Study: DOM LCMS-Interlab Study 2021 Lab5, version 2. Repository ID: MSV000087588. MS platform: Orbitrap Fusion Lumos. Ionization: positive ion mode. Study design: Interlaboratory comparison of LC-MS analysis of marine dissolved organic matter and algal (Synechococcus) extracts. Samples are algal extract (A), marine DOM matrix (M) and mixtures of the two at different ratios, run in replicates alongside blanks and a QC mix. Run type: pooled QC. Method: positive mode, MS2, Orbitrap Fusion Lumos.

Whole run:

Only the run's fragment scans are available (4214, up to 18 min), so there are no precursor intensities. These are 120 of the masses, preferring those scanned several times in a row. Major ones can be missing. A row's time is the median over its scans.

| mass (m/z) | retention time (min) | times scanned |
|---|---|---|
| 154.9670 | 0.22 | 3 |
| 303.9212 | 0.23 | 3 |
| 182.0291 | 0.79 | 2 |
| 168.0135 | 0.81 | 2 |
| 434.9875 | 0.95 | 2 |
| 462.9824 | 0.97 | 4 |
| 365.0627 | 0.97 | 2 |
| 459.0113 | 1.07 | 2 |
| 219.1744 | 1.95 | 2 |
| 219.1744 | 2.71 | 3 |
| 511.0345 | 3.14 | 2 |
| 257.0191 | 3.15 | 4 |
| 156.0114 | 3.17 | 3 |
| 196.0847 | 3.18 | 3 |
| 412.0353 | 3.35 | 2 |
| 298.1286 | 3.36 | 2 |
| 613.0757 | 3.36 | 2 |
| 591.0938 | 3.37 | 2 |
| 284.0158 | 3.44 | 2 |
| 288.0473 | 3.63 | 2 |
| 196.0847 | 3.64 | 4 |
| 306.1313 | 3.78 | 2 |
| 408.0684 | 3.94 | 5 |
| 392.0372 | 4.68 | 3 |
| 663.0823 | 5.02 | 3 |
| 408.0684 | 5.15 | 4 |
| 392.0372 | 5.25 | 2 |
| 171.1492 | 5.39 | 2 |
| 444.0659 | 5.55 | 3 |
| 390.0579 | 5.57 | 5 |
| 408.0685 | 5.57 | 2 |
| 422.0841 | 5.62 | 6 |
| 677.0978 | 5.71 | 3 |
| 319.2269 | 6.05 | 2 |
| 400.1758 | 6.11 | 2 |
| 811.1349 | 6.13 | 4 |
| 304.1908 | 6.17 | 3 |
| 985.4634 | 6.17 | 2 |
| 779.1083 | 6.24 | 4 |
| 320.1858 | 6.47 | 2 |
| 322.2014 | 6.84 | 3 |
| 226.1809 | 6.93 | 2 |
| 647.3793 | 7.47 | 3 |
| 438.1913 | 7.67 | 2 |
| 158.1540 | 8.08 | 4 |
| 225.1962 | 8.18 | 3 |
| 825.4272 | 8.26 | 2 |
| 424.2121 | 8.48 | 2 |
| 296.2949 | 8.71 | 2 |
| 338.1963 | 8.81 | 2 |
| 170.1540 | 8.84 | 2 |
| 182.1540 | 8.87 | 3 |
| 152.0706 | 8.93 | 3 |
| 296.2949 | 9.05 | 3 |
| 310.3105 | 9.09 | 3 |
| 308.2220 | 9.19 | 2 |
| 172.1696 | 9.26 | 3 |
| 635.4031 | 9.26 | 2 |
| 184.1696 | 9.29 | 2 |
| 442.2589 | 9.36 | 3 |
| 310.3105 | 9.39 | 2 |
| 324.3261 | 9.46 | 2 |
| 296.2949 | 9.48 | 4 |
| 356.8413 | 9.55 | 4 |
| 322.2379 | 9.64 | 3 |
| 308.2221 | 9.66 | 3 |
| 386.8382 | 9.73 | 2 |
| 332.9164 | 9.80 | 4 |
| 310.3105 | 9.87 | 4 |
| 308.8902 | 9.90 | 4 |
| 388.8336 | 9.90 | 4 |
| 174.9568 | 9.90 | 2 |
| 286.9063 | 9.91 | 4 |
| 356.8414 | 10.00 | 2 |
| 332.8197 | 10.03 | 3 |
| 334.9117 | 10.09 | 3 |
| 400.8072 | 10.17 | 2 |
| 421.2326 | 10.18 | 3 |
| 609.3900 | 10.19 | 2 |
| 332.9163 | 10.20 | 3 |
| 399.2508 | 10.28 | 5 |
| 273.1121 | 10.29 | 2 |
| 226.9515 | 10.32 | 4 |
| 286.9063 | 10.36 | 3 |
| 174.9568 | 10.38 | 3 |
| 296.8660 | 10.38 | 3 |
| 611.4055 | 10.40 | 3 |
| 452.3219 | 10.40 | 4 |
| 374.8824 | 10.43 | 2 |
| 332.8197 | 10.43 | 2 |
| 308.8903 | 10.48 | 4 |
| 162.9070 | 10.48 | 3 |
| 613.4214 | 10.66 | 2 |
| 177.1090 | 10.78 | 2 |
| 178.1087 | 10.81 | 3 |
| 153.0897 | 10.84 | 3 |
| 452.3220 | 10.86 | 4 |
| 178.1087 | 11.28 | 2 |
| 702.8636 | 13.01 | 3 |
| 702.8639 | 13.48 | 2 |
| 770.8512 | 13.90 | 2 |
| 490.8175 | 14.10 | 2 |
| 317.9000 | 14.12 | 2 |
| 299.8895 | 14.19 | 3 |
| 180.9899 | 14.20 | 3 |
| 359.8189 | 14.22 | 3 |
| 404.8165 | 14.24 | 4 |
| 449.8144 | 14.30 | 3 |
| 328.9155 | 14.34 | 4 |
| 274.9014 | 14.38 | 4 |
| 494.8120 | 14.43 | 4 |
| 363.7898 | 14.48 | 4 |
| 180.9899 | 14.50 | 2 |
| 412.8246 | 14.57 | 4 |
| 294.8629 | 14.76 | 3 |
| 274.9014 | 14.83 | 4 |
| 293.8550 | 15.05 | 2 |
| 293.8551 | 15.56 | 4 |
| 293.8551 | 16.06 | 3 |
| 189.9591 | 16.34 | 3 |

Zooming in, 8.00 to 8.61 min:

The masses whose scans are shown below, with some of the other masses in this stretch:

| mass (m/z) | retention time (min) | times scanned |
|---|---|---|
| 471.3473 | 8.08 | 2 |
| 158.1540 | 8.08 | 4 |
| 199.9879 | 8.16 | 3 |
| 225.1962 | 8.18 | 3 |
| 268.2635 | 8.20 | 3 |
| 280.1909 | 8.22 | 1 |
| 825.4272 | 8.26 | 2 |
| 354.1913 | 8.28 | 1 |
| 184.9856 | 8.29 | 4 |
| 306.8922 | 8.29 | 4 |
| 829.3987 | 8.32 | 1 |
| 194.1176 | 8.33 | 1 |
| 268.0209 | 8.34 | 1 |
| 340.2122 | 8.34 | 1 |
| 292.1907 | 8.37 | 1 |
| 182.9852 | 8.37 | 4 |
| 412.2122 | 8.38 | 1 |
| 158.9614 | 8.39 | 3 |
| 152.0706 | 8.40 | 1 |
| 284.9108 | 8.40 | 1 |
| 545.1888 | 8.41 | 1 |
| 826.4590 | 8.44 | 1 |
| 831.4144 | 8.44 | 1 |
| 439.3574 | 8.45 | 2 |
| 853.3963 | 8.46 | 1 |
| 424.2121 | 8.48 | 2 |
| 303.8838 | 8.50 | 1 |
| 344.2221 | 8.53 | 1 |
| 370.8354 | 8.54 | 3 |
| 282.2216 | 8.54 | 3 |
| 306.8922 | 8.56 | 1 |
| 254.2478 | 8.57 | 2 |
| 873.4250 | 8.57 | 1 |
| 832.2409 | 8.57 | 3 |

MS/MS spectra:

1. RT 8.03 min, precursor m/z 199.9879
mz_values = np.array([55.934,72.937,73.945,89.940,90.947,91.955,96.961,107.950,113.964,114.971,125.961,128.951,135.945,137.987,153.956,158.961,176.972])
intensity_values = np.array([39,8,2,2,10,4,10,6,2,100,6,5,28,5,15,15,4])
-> Likely inorganic or metal-containing ion. (p = 0.80)

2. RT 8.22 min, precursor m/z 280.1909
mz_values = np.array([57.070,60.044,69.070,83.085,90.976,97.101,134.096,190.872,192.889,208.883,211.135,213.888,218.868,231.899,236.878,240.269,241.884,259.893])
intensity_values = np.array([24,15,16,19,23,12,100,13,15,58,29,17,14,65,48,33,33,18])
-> Ion formula probably C16H26NO3+. Some main peaks are unassigned, so the spectrum may be mixed.

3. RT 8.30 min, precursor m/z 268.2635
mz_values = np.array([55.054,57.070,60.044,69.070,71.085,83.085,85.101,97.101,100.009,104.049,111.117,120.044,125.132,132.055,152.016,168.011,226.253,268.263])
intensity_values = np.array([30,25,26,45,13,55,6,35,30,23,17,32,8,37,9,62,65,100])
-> Likely formula C17H33NO ([M+H]+, ion C17H34NO+). (p = 0.73).
Possible structures for C17H33NO [M+H]+ (probability): 26% N-[(E)-pentadec-2-enyl]acetamide, CCCCCCCCCCCCC=CCNC(C)=O; 74% not listed
Peak formulas, by exact mass: 268.263: precursor; 226.253: C15H32N+ loss of C2H2O; 125.132: C9H17+ loss of C8H17NO; 111.117: C8H15+ loss of C9H19NO; 97.101: C7H13+ loss of C10H21NO; 85.101: C6H13+ loss of C11H21NO; 83.085: C6H11+ loss of C11H23NO; 71.085: C5H11+ loss of C12H23NO; 69.070: C5H9+ loss of C12H25NO; 60.044: C2H6NO+; 57.070: C4H9+; 55.054: C4H7+

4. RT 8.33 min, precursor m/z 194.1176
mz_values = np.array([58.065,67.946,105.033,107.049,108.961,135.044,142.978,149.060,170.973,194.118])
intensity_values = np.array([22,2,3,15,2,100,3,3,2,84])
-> Likely formula C11H16NO2 ([M]+, ion C11H16NO2+). (p = 0.87).
Possible structures for C11H16NO2 [M]+ (probability): 57% (4-carboxyphenyl)methyl-trimethylazanium, C[N+](C)(C)Cc1ccc(C(=O)O)cc1; 6% (3-carboxyphenyl)methyl-trimethylazanium, C[N+](C)(C)Cc1cccc(C(=O)O)c1; 37% not listed
Peak formulas, by exact mass: 194.118: precursor; 135.044: C8H7O2+ loss of C3H9N; 107.049: C7H7O+ loss of C4H9NO; 58.065: C3H8N+ loss of C8H8O2

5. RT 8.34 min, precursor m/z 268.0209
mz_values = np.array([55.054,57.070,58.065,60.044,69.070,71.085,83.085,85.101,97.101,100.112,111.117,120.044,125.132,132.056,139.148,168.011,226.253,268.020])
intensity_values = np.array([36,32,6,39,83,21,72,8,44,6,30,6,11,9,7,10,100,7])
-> By mass alone: 60.044 C2H6NO+, 58.065 C3H8N+, 57.070 C4H9+, 55.054 C4H7+. Formula: undetermined. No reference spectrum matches.

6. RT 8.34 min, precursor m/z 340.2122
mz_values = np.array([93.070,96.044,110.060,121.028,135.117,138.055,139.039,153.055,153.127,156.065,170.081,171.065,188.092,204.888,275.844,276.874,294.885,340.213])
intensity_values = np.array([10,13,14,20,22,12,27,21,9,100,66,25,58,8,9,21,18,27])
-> Tentative formulas, best first: C18H30NO5+, score 0.73. If C18H30NO5+: fragment formulas: 188.092 C8H14NO4+, 171.065 C8H11O4+, 170.081 C8H12NO3+, 156.065 C7H10NO3+, 153.127 C10H17O+, 153.055 C8H9O3+, 139.039 C7H7O3+, 138.055 C7H8NO2+, 135.117 C10H15+, 121.028 C7H5O2+, 110.060 C6H8NO+, 96.044 C5H6NO+, 93.070 C7H9+. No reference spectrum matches.

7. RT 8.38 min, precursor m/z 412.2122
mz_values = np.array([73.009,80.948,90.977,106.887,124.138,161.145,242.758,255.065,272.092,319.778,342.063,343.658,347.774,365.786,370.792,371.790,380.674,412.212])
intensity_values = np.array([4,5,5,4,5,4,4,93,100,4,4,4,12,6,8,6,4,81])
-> Tentative formulas, best first: C24H30NO5+, score 0.46. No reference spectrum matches.

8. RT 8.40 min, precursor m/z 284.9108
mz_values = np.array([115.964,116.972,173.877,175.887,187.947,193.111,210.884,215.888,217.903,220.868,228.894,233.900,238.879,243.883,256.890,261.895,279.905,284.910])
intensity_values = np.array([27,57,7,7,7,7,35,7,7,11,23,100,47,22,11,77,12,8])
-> Likely inorganic or metal-containing ion. (p = 0.80)

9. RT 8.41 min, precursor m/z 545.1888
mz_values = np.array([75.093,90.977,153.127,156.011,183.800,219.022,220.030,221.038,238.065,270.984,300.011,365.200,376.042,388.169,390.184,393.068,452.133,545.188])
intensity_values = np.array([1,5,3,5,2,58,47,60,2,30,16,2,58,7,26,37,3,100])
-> Tentative formulas, best first: C26H33N4O5S2+, score 0.08. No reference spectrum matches.

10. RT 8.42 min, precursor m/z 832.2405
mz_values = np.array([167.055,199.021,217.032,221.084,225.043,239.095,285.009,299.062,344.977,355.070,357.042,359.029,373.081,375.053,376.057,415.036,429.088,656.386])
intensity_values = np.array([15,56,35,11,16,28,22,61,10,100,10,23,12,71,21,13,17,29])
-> Likely siloxane background ion. This scan alone may not settle the call. (p = 0.93)

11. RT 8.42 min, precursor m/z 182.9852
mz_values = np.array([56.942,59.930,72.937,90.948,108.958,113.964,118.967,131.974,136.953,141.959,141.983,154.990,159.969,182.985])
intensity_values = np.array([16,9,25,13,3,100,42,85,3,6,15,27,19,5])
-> Likely inorganic or metal-containing ion. (p = 0.80)

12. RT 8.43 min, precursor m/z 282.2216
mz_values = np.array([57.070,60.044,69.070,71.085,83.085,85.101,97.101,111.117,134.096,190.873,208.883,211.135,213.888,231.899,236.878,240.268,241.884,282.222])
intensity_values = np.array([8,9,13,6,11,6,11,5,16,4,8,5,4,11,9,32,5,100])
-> Ion formula probably C20H28N+. The call may need more than this one scan.

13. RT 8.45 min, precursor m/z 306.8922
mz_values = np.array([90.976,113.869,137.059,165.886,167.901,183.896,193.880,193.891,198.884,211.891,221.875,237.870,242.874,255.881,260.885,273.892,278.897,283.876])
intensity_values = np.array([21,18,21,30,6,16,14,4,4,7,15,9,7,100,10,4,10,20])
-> Likely inorganic or metal-containing ion. (p = 0.80)

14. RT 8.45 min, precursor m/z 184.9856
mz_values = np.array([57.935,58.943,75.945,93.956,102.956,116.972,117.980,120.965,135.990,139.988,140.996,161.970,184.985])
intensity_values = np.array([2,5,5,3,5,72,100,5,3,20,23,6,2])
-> Likely inorganic or metal-containing ion. (p = 0.80)

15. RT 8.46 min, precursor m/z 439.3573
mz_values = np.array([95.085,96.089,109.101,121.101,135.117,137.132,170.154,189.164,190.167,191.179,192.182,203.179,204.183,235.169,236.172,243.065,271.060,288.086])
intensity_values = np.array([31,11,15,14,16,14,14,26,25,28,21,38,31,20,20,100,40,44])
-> Composition C30H47O2+; not identified further. Some main peaks are unassigned, so the spectrum may be mixed.

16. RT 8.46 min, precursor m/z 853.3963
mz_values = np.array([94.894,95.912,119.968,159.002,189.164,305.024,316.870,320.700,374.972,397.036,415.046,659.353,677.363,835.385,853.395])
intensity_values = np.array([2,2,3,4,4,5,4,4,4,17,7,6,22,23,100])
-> Losses from the precursor: H2O to 835.385, C6H8O6 to 677.363. Formula: undetermined. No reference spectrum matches.

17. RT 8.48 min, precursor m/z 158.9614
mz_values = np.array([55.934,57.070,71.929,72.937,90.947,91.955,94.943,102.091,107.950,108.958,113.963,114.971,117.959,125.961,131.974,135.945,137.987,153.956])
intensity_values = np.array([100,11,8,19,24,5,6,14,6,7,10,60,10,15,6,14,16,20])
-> Likely salt cluster ion. (p = 0.80)

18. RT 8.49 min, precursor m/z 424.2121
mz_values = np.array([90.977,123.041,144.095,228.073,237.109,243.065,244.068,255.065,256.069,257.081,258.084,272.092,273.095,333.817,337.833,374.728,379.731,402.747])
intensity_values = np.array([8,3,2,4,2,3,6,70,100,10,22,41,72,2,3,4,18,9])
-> Ion formula probably C25H30NO5+. This scan alone may not settle the call. Some main peaks are unassigned, so the spectrum may be mixed.

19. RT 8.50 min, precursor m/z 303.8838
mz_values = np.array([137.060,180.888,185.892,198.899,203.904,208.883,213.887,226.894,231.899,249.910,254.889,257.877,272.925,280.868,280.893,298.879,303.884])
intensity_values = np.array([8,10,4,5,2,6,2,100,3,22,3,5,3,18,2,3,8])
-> Likely inorganic or metal-containing ion. (p = 0.80)

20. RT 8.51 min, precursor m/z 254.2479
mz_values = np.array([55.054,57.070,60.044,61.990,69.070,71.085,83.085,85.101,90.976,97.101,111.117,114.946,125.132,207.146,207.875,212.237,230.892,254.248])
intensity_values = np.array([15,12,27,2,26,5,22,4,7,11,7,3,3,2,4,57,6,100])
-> Likely formula C16H31NO ([M+H]+, ion C16H32NO+). (p = 0.80).
Peak formulas, by exact mass: 254.248: precursor; 212.237: C14H30N+ loss of C2H2O; 125.132: C9H17+ loss of C7H15NO; 111.117: C8H15+ loss of C8H17NO; 97.101: C7H13+ loss of C9H19NO; 85.101: C6H13+ loss of C10H19NO; 83.085: C6H11+ loss of C10H21NO; 71.085: C5H11+ loss of C11H21NO; 69.070: C5H9+ loss of C11H23NO; 60.044: C2H6NO+ loss of C14H26; 57.070: C4H9+ loss of C12H23NO; 55.054: C4H7+ loss of C12H25NO

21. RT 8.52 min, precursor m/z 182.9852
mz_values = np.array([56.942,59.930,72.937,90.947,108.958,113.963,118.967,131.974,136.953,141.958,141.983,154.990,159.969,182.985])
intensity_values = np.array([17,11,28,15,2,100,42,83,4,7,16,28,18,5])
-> Likely inorganic or metal-containing ion. (p = 0.80)

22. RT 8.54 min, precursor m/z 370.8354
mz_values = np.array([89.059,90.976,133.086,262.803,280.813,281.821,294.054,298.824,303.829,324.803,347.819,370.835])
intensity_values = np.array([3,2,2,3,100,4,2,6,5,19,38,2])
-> Likely inorganic or metal-containing ion. (p = 0.80)

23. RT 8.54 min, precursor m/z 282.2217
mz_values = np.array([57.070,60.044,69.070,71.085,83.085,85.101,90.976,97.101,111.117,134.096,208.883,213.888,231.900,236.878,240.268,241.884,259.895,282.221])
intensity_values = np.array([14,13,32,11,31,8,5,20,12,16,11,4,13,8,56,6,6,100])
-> Ion formula probably C20H28N+. The call may need more than this one scan. (p = 0.79).
Peak formulas, by exact mass: 282.221: precursor; 134.096: C9H12N+ loss of C11H16; 111.117: C8H15+ loss of C12H13N; 97.101: C7H13+ loss of C13H15N; 85.101: C6H13+ loss of C14H15N; 83.085: C6H11+ loss of C14H17N; 71.085: C5H11+; 69.070: C5H9+; 57.070: C4H9+

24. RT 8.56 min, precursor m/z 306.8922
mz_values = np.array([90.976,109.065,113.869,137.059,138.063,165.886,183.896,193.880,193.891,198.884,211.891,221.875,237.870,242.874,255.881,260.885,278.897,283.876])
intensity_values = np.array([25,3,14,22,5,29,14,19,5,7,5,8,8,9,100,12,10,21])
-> Likely inorganic or metal-containing ion. (p = 0.80)

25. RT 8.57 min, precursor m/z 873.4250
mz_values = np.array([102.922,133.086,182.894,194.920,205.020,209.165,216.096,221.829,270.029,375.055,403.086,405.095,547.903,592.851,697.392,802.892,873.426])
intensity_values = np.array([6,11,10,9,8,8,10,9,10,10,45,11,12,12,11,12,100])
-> Ion formula probably C44H66NaO16+. (p = 0.51).
Peak formulas, by exact mass: 873.426: precursor; 405.095: C23H17O7+; 403.086: C16H19O12+; 375.055: C14H15O12+; 133.086: C6H13O3+

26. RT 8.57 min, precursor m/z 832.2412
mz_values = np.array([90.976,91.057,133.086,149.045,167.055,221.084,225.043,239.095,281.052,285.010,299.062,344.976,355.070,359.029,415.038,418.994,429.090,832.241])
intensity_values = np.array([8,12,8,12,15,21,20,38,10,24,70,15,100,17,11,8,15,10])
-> Likely siloxane background ion. (p = 0.95)

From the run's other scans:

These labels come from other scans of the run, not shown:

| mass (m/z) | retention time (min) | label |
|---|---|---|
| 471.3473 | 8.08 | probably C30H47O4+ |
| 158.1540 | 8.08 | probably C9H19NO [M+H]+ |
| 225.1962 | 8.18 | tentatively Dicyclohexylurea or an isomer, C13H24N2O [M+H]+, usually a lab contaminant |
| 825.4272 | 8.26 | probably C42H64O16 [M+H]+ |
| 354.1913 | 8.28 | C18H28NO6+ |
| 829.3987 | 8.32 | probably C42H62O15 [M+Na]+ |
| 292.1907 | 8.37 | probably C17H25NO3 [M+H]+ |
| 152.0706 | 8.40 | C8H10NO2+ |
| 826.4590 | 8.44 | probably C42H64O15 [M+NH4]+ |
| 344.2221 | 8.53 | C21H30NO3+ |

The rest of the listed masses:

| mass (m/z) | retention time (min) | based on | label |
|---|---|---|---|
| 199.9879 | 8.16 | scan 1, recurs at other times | probably an inorganic or metal-containing ion (perhaps background, or a peak's tail) |
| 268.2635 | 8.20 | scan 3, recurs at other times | probably C17H33NO [M+H]+ (perhaps background, or a peak's tail) |
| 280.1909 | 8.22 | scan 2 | tentatively C16H26NO3+ (the spectrum may be mixed) |
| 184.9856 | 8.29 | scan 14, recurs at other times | probably an inorganic or metal-containing ion (perhaps background, or a peak's tail) |
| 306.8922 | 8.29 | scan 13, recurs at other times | probably an inorganic or metal-containing ion (perhaps background, or a peak's tail) |
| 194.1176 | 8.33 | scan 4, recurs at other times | probably C11H16NO2 [M]+ (perhaps background, or a peak's tail) |
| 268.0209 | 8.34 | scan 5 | unknown |
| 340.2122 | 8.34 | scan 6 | unknown |
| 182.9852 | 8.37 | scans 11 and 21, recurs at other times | probably an inorganic or metal-containing ion (perhaps background, or a peak's tail) |
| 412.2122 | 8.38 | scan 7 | unknown |
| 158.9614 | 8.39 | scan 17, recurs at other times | probably a salt cluster ion (perhaps background, or a peak's tail) |
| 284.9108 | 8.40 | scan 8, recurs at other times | probably an inorganic or metal-containing ion (perhaps background, or a peak's tail) |
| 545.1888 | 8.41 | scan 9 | unknown |
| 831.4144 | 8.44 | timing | probably [M+Na]+ of the molecule that gives 826.4590 (C42H64O15) |
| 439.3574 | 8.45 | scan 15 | probably C30H47O2+ (the spectrum may be mixed) |
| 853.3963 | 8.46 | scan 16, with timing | probably [M+2Na-H]+ of the molecule that gives 826.4590 (C42H64O15) |
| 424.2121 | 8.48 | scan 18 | tentatively C25H30NO5+ (the spectrum may be mixed) |
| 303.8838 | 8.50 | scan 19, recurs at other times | probably an inorganic or metal-containing ion (perhaps background, or a peak's tail) |
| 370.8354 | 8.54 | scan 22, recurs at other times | probably an inorganic or metal-containing ion (perhaps background, or a peak's tail) |
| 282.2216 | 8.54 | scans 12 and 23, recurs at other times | tentatively C20H28N+ (perhaps background, or a peak's tail) |
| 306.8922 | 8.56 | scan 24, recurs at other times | probably an inorganic or metal-containing ion (perhaps background, or a peak's tail) |
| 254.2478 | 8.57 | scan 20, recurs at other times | probably C16H31NO [M+H]+ (perhaps background, or a peak's tail) |
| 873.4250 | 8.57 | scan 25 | tentatively C44H66NaO16+ |
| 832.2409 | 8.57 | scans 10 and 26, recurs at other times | probably a siloxane background ion (perhaps background, or a peak's tail) |

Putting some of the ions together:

- At 8.44 min, 3 masses probably come from one molecule, C42H64O15: 826.4590 [M+NH4]+, 831.4144 [M+Na]+ and 853.3963 [M+2Na-H]+.